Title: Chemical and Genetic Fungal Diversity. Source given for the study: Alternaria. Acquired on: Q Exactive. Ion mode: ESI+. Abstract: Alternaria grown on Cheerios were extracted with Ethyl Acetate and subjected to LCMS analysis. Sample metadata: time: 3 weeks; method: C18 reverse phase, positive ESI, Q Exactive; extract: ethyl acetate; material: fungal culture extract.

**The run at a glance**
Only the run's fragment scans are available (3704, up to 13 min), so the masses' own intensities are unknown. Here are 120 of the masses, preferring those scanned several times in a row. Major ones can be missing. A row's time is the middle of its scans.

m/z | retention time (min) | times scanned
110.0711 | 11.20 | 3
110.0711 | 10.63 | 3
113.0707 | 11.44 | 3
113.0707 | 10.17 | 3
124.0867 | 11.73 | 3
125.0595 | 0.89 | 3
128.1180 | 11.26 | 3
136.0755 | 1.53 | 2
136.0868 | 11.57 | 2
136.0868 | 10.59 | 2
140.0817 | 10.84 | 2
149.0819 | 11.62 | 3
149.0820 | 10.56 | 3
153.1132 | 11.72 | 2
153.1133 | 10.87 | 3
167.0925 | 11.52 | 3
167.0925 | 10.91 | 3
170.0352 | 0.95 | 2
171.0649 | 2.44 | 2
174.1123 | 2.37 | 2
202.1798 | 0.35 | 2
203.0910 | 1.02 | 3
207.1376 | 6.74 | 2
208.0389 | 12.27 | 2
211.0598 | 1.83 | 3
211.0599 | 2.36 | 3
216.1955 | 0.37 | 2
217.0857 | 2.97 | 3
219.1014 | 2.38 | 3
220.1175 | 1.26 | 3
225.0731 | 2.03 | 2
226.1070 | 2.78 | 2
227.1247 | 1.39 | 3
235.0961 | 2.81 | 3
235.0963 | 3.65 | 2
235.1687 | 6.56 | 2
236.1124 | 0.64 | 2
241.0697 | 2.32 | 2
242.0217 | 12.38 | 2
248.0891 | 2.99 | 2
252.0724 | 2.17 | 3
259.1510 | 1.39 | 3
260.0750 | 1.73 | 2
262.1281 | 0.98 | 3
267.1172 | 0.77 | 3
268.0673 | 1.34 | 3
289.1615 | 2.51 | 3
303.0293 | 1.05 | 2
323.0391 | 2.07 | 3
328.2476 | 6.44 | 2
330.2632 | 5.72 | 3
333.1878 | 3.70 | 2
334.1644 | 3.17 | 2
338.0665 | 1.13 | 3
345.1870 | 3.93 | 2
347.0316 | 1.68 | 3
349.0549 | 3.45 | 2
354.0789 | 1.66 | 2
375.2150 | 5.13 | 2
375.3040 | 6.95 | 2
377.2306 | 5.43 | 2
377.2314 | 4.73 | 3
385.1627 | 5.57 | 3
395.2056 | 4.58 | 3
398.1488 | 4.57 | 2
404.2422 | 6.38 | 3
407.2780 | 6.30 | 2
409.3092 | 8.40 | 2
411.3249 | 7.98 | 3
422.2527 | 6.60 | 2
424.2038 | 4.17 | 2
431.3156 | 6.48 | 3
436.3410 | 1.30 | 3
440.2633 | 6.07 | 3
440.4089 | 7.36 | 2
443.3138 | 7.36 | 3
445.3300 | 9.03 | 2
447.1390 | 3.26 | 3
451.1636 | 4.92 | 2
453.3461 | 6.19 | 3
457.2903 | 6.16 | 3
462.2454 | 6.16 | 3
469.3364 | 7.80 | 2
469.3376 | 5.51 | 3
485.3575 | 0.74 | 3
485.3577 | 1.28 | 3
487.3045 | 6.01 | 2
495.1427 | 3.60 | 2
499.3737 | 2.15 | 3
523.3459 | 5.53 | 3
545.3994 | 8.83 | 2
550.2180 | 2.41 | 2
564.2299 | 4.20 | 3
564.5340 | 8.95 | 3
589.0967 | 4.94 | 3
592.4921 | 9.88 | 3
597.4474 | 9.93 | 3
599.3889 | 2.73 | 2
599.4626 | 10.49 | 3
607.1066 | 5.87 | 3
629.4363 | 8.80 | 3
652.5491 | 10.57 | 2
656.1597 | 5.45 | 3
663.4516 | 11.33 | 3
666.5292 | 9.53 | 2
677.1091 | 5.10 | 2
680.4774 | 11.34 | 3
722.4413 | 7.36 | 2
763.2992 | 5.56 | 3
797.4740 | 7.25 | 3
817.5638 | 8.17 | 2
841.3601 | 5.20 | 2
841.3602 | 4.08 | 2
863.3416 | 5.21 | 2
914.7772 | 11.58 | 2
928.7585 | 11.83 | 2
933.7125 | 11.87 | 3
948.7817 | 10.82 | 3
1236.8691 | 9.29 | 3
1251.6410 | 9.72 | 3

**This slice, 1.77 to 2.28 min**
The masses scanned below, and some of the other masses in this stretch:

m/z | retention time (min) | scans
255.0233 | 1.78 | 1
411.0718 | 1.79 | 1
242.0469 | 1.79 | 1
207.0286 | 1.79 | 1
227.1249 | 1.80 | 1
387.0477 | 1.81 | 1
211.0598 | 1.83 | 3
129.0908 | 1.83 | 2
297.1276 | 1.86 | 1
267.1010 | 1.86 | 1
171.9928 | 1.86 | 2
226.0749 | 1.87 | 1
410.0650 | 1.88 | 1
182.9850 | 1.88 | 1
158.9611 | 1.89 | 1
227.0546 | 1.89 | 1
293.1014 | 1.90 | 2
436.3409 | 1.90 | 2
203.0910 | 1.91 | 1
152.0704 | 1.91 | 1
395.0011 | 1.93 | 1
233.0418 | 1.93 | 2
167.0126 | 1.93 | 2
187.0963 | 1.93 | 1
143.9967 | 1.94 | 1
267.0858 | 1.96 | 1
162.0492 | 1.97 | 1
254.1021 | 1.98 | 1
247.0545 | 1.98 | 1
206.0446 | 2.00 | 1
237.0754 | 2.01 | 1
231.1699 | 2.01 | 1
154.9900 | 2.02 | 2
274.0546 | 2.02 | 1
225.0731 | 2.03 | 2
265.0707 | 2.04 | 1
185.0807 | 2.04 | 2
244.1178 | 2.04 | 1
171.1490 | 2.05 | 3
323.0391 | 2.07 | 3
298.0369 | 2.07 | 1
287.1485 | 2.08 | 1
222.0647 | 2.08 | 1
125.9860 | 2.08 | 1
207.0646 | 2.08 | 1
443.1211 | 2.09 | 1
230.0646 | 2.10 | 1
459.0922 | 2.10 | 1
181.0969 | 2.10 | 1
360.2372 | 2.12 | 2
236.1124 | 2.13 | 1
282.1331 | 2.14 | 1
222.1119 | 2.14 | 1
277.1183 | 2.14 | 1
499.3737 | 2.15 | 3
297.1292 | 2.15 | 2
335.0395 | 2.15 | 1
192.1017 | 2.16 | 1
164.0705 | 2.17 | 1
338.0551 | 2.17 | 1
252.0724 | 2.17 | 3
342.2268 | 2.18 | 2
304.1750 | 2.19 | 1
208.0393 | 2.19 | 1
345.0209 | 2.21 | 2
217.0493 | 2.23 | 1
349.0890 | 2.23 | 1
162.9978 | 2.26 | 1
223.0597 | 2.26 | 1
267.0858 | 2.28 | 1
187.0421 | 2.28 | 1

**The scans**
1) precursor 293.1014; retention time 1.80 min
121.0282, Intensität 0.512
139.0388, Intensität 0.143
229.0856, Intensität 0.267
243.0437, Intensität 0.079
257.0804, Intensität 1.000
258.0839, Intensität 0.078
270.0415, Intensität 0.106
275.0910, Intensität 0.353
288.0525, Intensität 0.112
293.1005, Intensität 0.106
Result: Likely Altenuene, COc1cc(O)c2c(c1)C1=CC(O)C(O)CC1(C)OC2=O (C15H16O6, [M+H]+). Confidence 0.87.
Assigned peaks: 121.0282 C7H5O2+ | 139.0388 C7H7O3+ | 229.0856 C14H13O3+ (loss of CH2O2 + H2O) | 257.0804 C15H13O4+ (loss of 2 H2O) | 275.0910 C15H15O5+ (loss of H2O) | 293.1005 C15H17O6+ precursor
Possible structures for C15H16O6 [M+H]+ (probability): Altenuene, COc1cc(O)c2c(c1)C1=CC(O)C(O)CC1(C)OC2=O 0.87 | other 0.13

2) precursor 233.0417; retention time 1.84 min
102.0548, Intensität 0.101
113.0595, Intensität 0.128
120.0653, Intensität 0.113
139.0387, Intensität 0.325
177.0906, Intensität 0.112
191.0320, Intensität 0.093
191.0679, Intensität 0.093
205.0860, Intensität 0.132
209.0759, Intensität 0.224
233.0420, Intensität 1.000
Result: Composition C10H10NaO5+; not identified further. Another ion of the same compound would help confirm this.

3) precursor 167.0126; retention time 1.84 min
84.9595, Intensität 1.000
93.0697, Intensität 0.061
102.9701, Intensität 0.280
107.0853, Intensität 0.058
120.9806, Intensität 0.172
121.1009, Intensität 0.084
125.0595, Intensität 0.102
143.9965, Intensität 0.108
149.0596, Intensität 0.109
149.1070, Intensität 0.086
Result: Probably not a sample metabolite as such: calcium adduct ion, CaC5H7N2O2+. This scan alone may not settle the call. Confidence 0.87.

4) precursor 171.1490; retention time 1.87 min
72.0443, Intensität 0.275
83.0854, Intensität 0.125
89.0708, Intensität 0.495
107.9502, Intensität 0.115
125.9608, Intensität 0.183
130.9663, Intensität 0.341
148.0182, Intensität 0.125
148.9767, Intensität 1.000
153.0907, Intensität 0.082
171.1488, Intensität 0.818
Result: Tentative composition C9H19N2O+.

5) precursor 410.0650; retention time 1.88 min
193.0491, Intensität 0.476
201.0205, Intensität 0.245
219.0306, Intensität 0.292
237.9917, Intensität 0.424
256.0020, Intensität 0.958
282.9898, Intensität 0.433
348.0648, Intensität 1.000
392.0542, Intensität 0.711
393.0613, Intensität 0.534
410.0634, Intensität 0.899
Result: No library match. Tentative formulas, best first: C16H16N3O8S+ 0.34. Precursor loses H2O to 392.0542.

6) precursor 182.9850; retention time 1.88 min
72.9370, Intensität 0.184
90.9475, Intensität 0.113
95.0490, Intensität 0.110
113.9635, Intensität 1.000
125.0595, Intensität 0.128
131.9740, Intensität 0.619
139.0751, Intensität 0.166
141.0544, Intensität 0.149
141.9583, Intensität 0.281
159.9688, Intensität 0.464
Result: Probably not a sample metabolite as such: iron adduct ion, FeC5H7N2O2+. This scan alone may not settle the call. Confidence 0.92.

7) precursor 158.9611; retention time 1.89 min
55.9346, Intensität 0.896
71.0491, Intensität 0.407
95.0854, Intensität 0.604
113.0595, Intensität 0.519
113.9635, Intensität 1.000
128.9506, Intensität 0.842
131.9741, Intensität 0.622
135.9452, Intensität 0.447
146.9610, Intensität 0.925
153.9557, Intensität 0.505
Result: Probably not a sample metabolite as such: iron adduct ion, FeC3H5NO3+. Confidence 0.96.

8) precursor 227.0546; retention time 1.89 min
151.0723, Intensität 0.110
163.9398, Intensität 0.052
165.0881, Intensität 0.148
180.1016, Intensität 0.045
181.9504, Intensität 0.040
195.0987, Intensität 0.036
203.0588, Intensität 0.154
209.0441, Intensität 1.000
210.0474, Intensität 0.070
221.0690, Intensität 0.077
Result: Ion C10H11O6+, likely [M+H]+ of C10H10O6; structure open. Confidence 0.85.
Assigned peaks: 209.0441 C10H9O5+ (loss of H2O)

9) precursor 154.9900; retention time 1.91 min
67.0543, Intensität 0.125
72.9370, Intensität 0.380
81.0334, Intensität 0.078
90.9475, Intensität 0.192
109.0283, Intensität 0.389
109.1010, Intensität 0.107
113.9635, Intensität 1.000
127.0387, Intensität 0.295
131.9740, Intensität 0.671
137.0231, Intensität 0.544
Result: Probably not a sample metabolite as such: iron adduct ion, FeC4H7N2O+. Confidence 0.93.

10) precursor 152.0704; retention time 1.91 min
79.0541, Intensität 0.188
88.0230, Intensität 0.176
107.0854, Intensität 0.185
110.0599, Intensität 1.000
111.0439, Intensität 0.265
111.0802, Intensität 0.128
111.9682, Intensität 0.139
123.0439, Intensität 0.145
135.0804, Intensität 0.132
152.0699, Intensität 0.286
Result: Ion C8H10NO2+, likely [M+H]+ of C8H9NO2; structure open. Confidence 0.81.
Assigned peaks: 79.0541 C6H7+ (loss of C2H3NO2) | 110.0599 C6H8NO+ (loss of C2H2O) | 111.0439 C6H7O2+ (loss of C2H3N) | 123.0439 C7H7O2+ (loss of CH3N) | 152.0699 C8H10NO2+ precursor
Possible structures for C8H9NO2 [M+H]+ (probability): Acetaminophen, CC(=O)Nc1ccc(O)cc1 0.07 | 2-Acetamidophenol, CC(=O)Nc1ccccc1O 0.07 | 3-Acetamidophenol, CC(=O)Nc1cccc(O)c1 0.06 | other 0.80

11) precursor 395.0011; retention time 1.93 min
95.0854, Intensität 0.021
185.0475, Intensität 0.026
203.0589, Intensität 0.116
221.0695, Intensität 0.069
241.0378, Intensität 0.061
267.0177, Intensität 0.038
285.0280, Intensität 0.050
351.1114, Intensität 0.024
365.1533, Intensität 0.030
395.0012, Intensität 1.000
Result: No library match. No confident formula. Fragments with one fitting formula: 95.0854 C7H11+.

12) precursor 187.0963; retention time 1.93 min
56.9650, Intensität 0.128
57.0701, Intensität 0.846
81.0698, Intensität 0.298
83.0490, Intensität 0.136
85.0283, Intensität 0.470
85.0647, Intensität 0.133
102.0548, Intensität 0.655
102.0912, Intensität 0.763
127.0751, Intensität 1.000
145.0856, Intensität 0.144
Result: Ion C9H15O4+, likely [M+H]+ of C9H14O4; structure open. Confidence 0.84.
Assigned peaks: 57.0701 C4H9+ | 81.0698 C6H9+ | 83.0490 C5H7O+ | 85.0283 C4H5O2+ | 85.0647 C5H9O+ | 127.0751 C7H11O2+ (loss of C2H4O2) | 145.0856 C7H13O3+ (loss of C2H2O)

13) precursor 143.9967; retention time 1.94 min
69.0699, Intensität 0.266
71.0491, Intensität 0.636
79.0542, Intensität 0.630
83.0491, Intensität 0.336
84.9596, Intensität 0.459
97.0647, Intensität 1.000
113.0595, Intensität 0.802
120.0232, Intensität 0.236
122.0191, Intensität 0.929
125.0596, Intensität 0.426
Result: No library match. No confident formula.

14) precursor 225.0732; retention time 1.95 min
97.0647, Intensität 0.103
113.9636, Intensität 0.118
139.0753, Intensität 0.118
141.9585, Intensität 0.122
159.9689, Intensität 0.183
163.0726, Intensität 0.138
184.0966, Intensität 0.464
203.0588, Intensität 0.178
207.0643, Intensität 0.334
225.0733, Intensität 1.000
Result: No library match. No confident formula. Fragments with one fitting formula: 139.0753 C8H11O2+, 97.0647 C6H9O+.

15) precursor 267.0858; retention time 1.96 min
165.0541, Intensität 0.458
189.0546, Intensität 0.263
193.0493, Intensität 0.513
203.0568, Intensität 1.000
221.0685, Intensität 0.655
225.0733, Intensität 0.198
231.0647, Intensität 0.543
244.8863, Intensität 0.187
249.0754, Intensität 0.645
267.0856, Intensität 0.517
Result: Tentative composition C13H15O6+. Confidence 0.77.
Assigned peaks: 165.0541 C9H9O3+ | 189.0546 C11H9O3+ (loss of C2H6O3) | 193.0493 C10H9O4+ (loss of C3H6O2) | 231.0647 C13H11O4+ (loss of 2 H2O) | 249.0754 C13H13O5+ (loss of H2O) | 267.0856 C13H15O6+ precursor

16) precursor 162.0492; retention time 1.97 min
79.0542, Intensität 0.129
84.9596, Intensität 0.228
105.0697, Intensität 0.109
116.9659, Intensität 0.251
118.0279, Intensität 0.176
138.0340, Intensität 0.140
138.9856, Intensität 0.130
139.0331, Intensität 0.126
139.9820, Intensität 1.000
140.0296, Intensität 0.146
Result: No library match. No confident formula.

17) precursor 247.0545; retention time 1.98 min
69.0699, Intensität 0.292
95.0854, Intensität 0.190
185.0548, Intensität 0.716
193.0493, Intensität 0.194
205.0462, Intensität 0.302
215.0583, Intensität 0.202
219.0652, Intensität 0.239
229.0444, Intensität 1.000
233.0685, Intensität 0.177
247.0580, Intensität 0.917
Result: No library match. No confident formula. Precursor loses H2O to 229.0444.

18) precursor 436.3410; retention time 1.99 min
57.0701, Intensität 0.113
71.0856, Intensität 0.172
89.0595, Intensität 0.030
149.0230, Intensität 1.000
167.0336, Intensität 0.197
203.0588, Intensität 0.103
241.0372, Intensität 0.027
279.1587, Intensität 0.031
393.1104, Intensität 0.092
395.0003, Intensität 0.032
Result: Ion C26H46NO4+, likely [M+NH4]+ of C26H42O4; structure open. Confidence 0.89.
Assigned peaks: 57.0701 C4H9+ | 71.0856 C5H11+ | 149.0230 C8H5O3+ | 167.0336 C8H7O4+
Possible structures for C26H42O4 [M+NH4]+ (probability): Dinonyl phthalate, CCCCCCCCCOC(=O)c1ccccc1C(=O)OCCCCCCCCC 0.11 | Octyl decyl phthalate, CCCCCCCCCCOC(=O)c1ccccc1C(=O)OCCCCCCCC 0.05 | 1-O-heptyl 2-O-undecyl benzene-1,2-dicarboxylate, CCCCCCCCCCCOC(=O)c1ccccc1C(=O)OCCCCCCC 0.04 | bis(2-ethylheptyl) benzene-1,2-dicarboxylate, CCCCCC(CC)COC(=O)c1ccccc1C(=O)OCC(CC)CCCCC 0.03 | other 0.77

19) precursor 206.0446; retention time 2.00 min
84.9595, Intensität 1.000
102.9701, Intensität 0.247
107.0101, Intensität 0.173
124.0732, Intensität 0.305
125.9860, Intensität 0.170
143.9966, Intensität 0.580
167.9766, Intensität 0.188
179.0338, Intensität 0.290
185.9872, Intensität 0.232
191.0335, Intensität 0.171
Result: Probably not a sample metabolite as such: calcium adduct ion, CaC4H12N3O4+. Confidence 0.56.

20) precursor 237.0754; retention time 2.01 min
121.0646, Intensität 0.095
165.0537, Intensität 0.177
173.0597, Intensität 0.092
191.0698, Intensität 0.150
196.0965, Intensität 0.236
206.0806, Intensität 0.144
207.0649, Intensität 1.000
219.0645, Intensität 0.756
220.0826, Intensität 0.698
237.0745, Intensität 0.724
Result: Ion C12H13O5+, likely [M+H]+ of C12H12O5; structure open. Confidence 0.84.
Assigned peaks: 121.0646 C8H9O+ | 165.0537 C9H9O3+ (loss of C3H4O2) | 173.0597 C11H9O2+ (loss of CH2O2 + H2O) | 191.0698 C11H11O3+ (loss of CH2O2) | 207.0649 C11H11O4+ (loss of CH2O) | 219.0645 C12H11O4+ (loss of H2O) | 237.0745 C12H13O5+ precursor

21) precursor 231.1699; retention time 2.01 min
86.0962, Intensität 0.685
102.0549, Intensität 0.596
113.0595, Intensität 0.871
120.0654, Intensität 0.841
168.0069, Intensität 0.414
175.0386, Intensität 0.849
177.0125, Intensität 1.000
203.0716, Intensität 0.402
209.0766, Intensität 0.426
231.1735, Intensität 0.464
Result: Ion C11H23N2O3+, likely [M+NH4]+ of C11H19NO3; structure open. This scan alone may not settle the call. Confidence 0.72.
Assigned peaks: 86.0962 C5H12N+ | 102.0549 C4H8NO2+ | 113.0595 C6H9O2+ | 120.0654 C4H10NO3+

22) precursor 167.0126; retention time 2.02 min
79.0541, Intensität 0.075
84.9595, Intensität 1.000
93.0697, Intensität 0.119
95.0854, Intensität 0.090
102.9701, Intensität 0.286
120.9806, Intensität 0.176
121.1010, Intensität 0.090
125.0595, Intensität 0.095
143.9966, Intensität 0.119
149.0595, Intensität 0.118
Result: Probably not a sample metabolite as such: calcium adduct ion, CaC5H7N2O2+. This scan alone may not settle the call. Confidence 0.87.

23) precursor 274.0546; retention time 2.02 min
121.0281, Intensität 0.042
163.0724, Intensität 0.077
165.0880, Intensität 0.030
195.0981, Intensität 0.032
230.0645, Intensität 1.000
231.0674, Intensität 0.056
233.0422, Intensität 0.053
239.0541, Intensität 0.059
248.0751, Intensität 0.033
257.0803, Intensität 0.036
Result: Ion C9H9N5NaO4+, likely [M+Na]+ of C9H9N5O4; structure open. Another ion of the same compound would help confirm this. Confidence 0.91.
Assigned peaks: 230.0645 C8H9N5NaO2+ (loss of CO2)

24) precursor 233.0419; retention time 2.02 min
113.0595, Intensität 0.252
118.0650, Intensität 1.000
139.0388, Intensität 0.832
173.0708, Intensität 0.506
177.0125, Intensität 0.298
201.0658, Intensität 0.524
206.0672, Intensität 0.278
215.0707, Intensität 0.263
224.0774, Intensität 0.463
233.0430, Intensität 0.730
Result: Composition C10H10NaO5+; not identified further. Another ion of the same compound would help confirm this. Much of the strong signal is not assigned to this ion.

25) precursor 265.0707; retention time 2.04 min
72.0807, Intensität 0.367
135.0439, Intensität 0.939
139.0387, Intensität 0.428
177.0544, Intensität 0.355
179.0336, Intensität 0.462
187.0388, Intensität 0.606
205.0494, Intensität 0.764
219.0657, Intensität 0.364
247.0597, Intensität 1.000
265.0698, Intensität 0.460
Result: Tentative composition C13H13O6+. Confidence 0.89.
Assigned peaks: 135.0439 C8H7O2+ | 139.0387 C7H7O3+ | 177.0544 C10H9O3+ (loss of C3H4O3) | 179.0336 C9H7O4+ (loss of C4H6O2) | 187.0388 C11H7O3+ (loss of C2H6O3) | 205.0494 C11H9O4+ (loss of C2H4O2) | 219.0657 C12H11O4+ (loss of CH2O2) | 247.0597 C13H11O5+ (loss of H2O) | 265.0698 C13H13O6+ precursor

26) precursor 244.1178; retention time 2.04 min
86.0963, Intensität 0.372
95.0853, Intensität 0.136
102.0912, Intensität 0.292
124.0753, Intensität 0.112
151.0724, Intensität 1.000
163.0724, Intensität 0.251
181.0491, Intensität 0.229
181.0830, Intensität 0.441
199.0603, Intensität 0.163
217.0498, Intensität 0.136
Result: Tentative composition C11H18NO5+. Much of the strong signal is not assigned to this ion.

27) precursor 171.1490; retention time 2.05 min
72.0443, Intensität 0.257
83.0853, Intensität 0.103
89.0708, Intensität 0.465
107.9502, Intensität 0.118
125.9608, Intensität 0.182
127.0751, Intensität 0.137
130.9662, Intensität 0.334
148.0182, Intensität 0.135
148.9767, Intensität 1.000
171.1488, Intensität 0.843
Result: Tentative composition C9H19N2O+.

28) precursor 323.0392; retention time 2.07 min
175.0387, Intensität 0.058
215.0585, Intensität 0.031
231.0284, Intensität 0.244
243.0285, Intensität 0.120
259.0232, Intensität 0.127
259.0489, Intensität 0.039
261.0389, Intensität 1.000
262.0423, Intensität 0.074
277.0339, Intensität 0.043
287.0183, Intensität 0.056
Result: Ion C14H11O9+, likely [M+H]+ of C14H10O9; structure open. Confidence 0.98.
Assigned peaks: 175.0387 C10H7O3+ | 231.0284 C12H7O5+ (loss of C2H4O4) | 243.0285 C13H7O5+ (loss of CH4O4) | 259.0232 C13H7O6+ (loss of CH2O2 + H2O) | 261.0389 C13H9O6+ (loss of CH2O3) | 277.0339 C13H9O7+ (loss of CH2O2)

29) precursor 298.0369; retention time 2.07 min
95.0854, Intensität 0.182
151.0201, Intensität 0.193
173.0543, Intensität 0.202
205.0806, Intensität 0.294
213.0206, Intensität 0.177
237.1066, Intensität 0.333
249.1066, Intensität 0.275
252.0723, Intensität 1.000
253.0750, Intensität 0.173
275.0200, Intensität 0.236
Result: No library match. No confident formula. Fragments with one fitting formula: 95.0854 C7H11+.

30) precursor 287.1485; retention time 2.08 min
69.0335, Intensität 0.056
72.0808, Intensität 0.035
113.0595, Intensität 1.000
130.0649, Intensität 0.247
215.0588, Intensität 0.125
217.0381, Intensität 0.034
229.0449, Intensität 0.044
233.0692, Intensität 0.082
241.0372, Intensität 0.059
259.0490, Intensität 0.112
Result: Tentative composition C14H23O6+. Confidence 0.59.
Assigned peaks: 69.0335 C4H5O+ | 113.0595 C6H9O2+
Possible structures for C14H22O6 [M+H]+ (probability): C=C(C)C(=O)OCCOCCOCCOC(=O)C(=C)C 0.43 | other 0.57

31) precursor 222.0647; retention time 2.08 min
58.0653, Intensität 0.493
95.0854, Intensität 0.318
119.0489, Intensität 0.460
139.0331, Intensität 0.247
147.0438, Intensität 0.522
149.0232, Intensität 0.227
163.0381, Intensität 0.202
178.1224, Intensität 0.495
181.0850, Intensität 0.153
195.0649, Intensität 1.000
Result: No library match. No confident formula. Fragments with one fitting formula: 58.0653 C3H8N+.

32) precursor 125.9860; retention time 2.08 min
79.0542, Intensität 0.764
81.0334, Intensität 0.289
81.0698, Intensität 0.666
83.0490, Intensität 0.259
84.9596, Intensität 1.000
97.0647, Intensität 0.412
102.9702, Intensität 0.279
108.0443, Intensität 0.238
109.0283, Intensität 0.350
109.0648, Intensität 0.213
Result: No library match. No confident formula.

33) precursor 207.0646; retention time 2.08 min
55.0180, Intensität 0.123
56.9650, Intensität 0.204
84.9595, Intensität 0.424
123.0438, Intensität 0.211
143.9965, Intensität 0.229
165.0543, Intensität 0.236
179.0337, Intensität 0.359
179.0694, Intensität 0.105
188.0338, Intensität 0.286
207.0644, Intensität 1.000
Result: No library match. No confident formula. Precursor loses CO to 179.0694, C2H4 to 179.0337, C2H2O to 165.0543. Fragments with one fitting formula: 123.0438 C7H7O2+, 55.0180 C3H3O+.

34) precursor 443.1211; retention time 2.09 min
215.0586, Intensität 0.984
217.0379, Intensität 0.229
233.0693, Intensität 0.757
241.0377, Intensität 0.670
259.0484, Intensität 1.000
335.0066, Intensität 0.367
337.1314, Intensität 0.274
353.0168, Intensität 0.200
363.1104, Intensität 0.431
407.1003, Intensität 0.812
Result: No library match. No confident formula. Precursor loses 2 H2O to 407.1003.

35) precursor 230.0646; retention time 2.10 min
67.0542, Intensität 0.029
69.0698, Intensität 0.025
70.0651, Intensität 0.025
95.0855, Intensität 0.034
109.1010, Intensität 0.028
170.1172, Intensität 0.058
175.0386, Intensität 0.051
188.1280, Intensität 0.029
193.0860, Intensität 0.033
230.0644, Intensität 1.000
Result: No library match. No confident formula. Fragments with one fitting formula: 70.0651 C4H8N+, 69.0698 C5H9+, 67.0542 C5H7+. Often a marker: 70.0651 (proline immonium); isomers are possible.

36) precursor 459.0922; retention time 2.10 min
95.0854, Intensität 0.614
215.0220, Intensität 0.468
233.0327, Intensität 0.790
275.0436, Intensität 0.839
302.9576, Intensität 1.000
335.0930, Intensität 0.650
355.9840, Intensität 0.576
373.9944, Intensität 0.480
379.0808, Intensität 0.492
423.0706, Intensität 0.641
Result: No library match. No confident formula. Precursor loses 2 H2O to 423.0706. Fragments with one fitting formula: 95.0854 C7H11+.

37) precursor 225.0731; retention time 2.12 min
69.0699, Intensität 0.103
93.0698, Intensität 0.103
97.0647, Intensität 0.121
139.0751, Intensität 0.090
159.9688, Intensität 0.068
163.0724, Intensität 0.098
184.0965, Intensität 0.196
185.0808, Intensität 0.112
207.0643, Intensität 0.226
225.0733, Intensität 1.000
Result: Ion C9H14NaO5+, likely [M+Na]+ of C9H14O5; structure open. This scan alone may not settle the call. Confidence 0.81.
Assigned peaks: 69.0699 C5H9+ | 93.0698 C7H9+ | 97.0647 C6H9O+ | 139.0751 C8H11O2+ (loss of CH3NaO3) | 163.0724 C8H12NaO2+ (loss of CH2O3) | 185.0808 C9H13O4+ (loss of HNaO) | 225.0733 C9H14NaO5+ precursor

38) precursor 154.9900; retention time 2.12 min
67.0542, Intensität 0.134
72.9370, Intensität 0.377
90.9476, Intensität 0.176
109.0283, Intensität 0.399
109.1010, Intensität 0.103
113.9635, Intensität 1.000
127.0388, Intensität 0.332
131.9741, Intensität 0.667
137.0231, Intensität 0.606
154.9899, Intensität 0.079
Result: Probably not a sample metabolite as such: iron adduct ion, FeC4H7N2O+. Confidence 0.93.

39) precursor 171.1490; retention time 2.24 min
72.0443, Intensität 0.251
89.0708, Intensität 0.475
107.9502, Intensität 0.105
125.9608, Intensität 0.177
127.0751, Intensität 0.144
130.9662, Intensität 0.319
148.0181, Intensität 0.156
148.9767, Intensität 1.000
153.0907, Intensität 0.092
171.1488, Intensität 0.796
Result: Tentative composition C9H19N2O+.

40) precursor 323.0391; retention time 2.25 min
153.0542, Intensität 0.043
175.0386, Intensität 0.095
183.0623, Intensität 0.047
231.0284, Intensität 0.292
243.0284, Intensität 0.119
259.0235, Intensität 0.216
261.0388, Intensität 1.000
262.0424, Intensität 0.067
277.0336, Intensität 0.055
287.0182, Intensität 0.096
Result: Ion C14H11O9+, likely [M+H]+ of C14H10O9; structure open. Confidence 0.98.
Assigned peaks: 175.0386 C10H7O3+ | 231.0284 C12H7O5+ (loss of C2H4O4) | 243.0284 C13H7O5+ (loss of CH4O4) | 259.0235 C13H7O6+ (loss of CH2O2 + H2O) | 261.0388 C13H9O6+ (loss of CH2O3) | 277.0336 C13H9O7+ (loss of CH2O2)

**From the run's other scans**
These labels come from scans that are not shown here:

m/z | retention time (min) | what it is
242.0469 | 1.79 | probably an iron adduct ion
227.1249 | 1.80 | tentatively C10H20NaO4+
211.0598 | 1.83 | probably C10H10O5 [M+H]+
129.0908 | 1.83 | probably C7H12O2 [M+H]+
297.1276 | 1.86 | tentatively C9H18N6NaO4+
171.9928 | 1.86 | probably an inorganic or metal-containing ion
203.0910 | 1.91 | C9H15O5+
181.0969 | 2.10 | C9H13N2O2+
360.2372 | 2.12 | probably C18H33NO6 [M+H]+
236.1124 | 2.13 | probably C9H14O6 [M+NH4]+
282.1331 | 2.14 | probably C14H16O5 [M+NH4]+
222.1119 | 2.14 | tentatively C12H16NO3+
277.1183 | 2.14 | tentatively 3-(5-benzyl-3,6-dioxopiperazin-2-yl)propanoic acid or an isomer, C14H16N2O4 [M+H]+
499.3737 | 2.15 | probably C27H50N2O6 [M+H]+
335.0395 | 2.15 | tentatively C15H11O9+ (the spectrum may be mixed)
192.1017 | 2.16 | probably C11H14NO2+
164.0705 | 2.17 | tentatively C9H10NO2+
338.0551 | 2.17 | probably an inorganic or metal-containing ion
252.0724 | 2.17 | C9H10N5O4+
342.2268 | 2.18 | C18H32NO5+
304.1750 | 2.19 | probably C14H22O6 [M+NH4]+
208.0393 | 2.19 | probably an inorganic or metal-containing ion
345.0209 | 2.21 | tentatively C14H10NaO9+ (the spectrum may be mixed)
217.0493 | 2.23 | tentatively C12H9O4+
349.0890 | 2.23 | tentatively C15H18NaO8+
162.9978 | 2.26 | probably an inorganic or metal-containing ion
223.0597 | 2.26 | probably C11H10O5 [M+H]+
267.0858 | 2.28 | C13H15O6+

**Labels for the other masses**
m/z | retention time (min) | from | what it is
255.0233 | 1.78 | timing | probably [M+2Na-H]+ of the molecule that gives 211.0598 (C10H10O5)
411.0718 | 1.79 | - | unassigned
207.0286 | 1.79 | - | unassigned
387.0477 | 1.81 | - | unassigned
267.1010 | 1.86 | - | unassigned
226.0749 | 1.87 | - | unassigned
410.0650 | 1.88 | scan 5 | unassigned
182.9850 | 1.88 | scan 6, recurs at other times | probably an iron adduct ion (perhaps background, or a peak's tail)
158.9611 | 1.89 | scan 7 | probably an iron adduct ion
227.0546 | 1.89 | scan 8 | probably C10H10O6 [M+H]+
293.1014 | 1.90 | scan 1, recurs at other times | likely Altenuene, C15H16O6 [M+H]+ (perhaps background, or a peak's tail)
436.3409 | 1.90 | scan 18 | probably C26H42O4 [M+NH4]+
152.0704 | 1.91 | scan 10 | probably C8H9NO2 [M+H]+
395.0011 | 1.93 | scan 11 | unassigned
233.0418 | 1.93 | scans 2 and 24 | probably C10H10NaO5+
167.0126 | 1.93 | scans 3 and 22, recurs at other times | probably a calcium adduct ion (perhaps background, or a peak's tail)
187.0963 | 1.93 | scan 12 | probably C9H14O4 [M+H]+
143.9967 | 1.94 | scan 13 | unassigned
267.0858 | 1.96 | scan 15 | tentatively C13H15O6+
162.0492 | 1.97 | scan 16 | unassigned
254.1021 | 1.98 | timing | probably [M+NH4]+ of the molecule that gives 237.0754 (C12H12O5)
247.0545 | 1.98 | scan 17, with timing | probably [M+2Na-H]+ of the molecule that gives 225.0731 (C9H14O5)
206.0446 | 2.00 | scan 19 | probably a calcium adduct ion
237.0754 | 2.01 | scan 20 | probably C12H12O5 [M+H]+
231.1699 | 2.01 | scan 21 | probably C11H19NO3 [M+NH4]+
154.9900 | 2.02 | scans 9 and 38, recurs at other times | probably an iron adduct ion (perhaps background, or a peak's tail)
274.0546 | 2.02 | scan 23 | probably C9H9N5O4 [M+Na]+
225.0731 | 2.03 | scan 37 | probably C9H14O5 [M+Na]+
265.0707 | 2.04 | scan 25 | tentatively C13H13O6+
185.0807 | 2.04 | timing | probably [M+H-H2O]+ of the molecule that gives 225.0731 (C9H14O5)
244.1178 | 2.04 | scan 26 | tentatively C11H18NO5+ (the spectrum may be mixed)
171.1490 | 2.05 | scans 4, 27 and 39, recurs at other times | tentatively C9H19N2O+ (perhaps background, or a peak's tail)
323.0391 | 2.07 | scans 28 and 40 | probably C14H10O9 [M+H]+
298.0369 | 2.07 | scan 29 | unassigned
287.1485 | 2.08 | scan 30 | tentatively C14H23O6+
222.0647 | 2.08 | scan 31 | unassigned
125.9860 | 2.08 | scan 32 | unassigned
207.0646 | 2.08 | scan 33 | unassigned
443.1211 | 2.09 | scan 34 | unassigned
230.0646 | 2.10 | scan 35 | unassigned
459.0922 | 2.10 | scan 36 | unassigned
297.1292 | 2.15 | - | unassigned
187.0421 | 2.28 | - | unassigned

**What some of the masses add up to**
- At 1.83 min, 2 masses probably come from one molecule, C10H10O5: 211.0598 [M+H]+ and 255.0233 [M+2Na-H]+.
- At 2.01 min, 2 masses probably come from one molecule, C12H12O5: 237.0754 [M+H]+ and 254.1021 [M+NH4]+.
- At 2.03 min, 3 masses probably come from one molecule, C9H14O5: 225.0731 [M+Na]+, 185.0807 [M+H-H2O]+ and 247.0545 [M+2Na-H]+.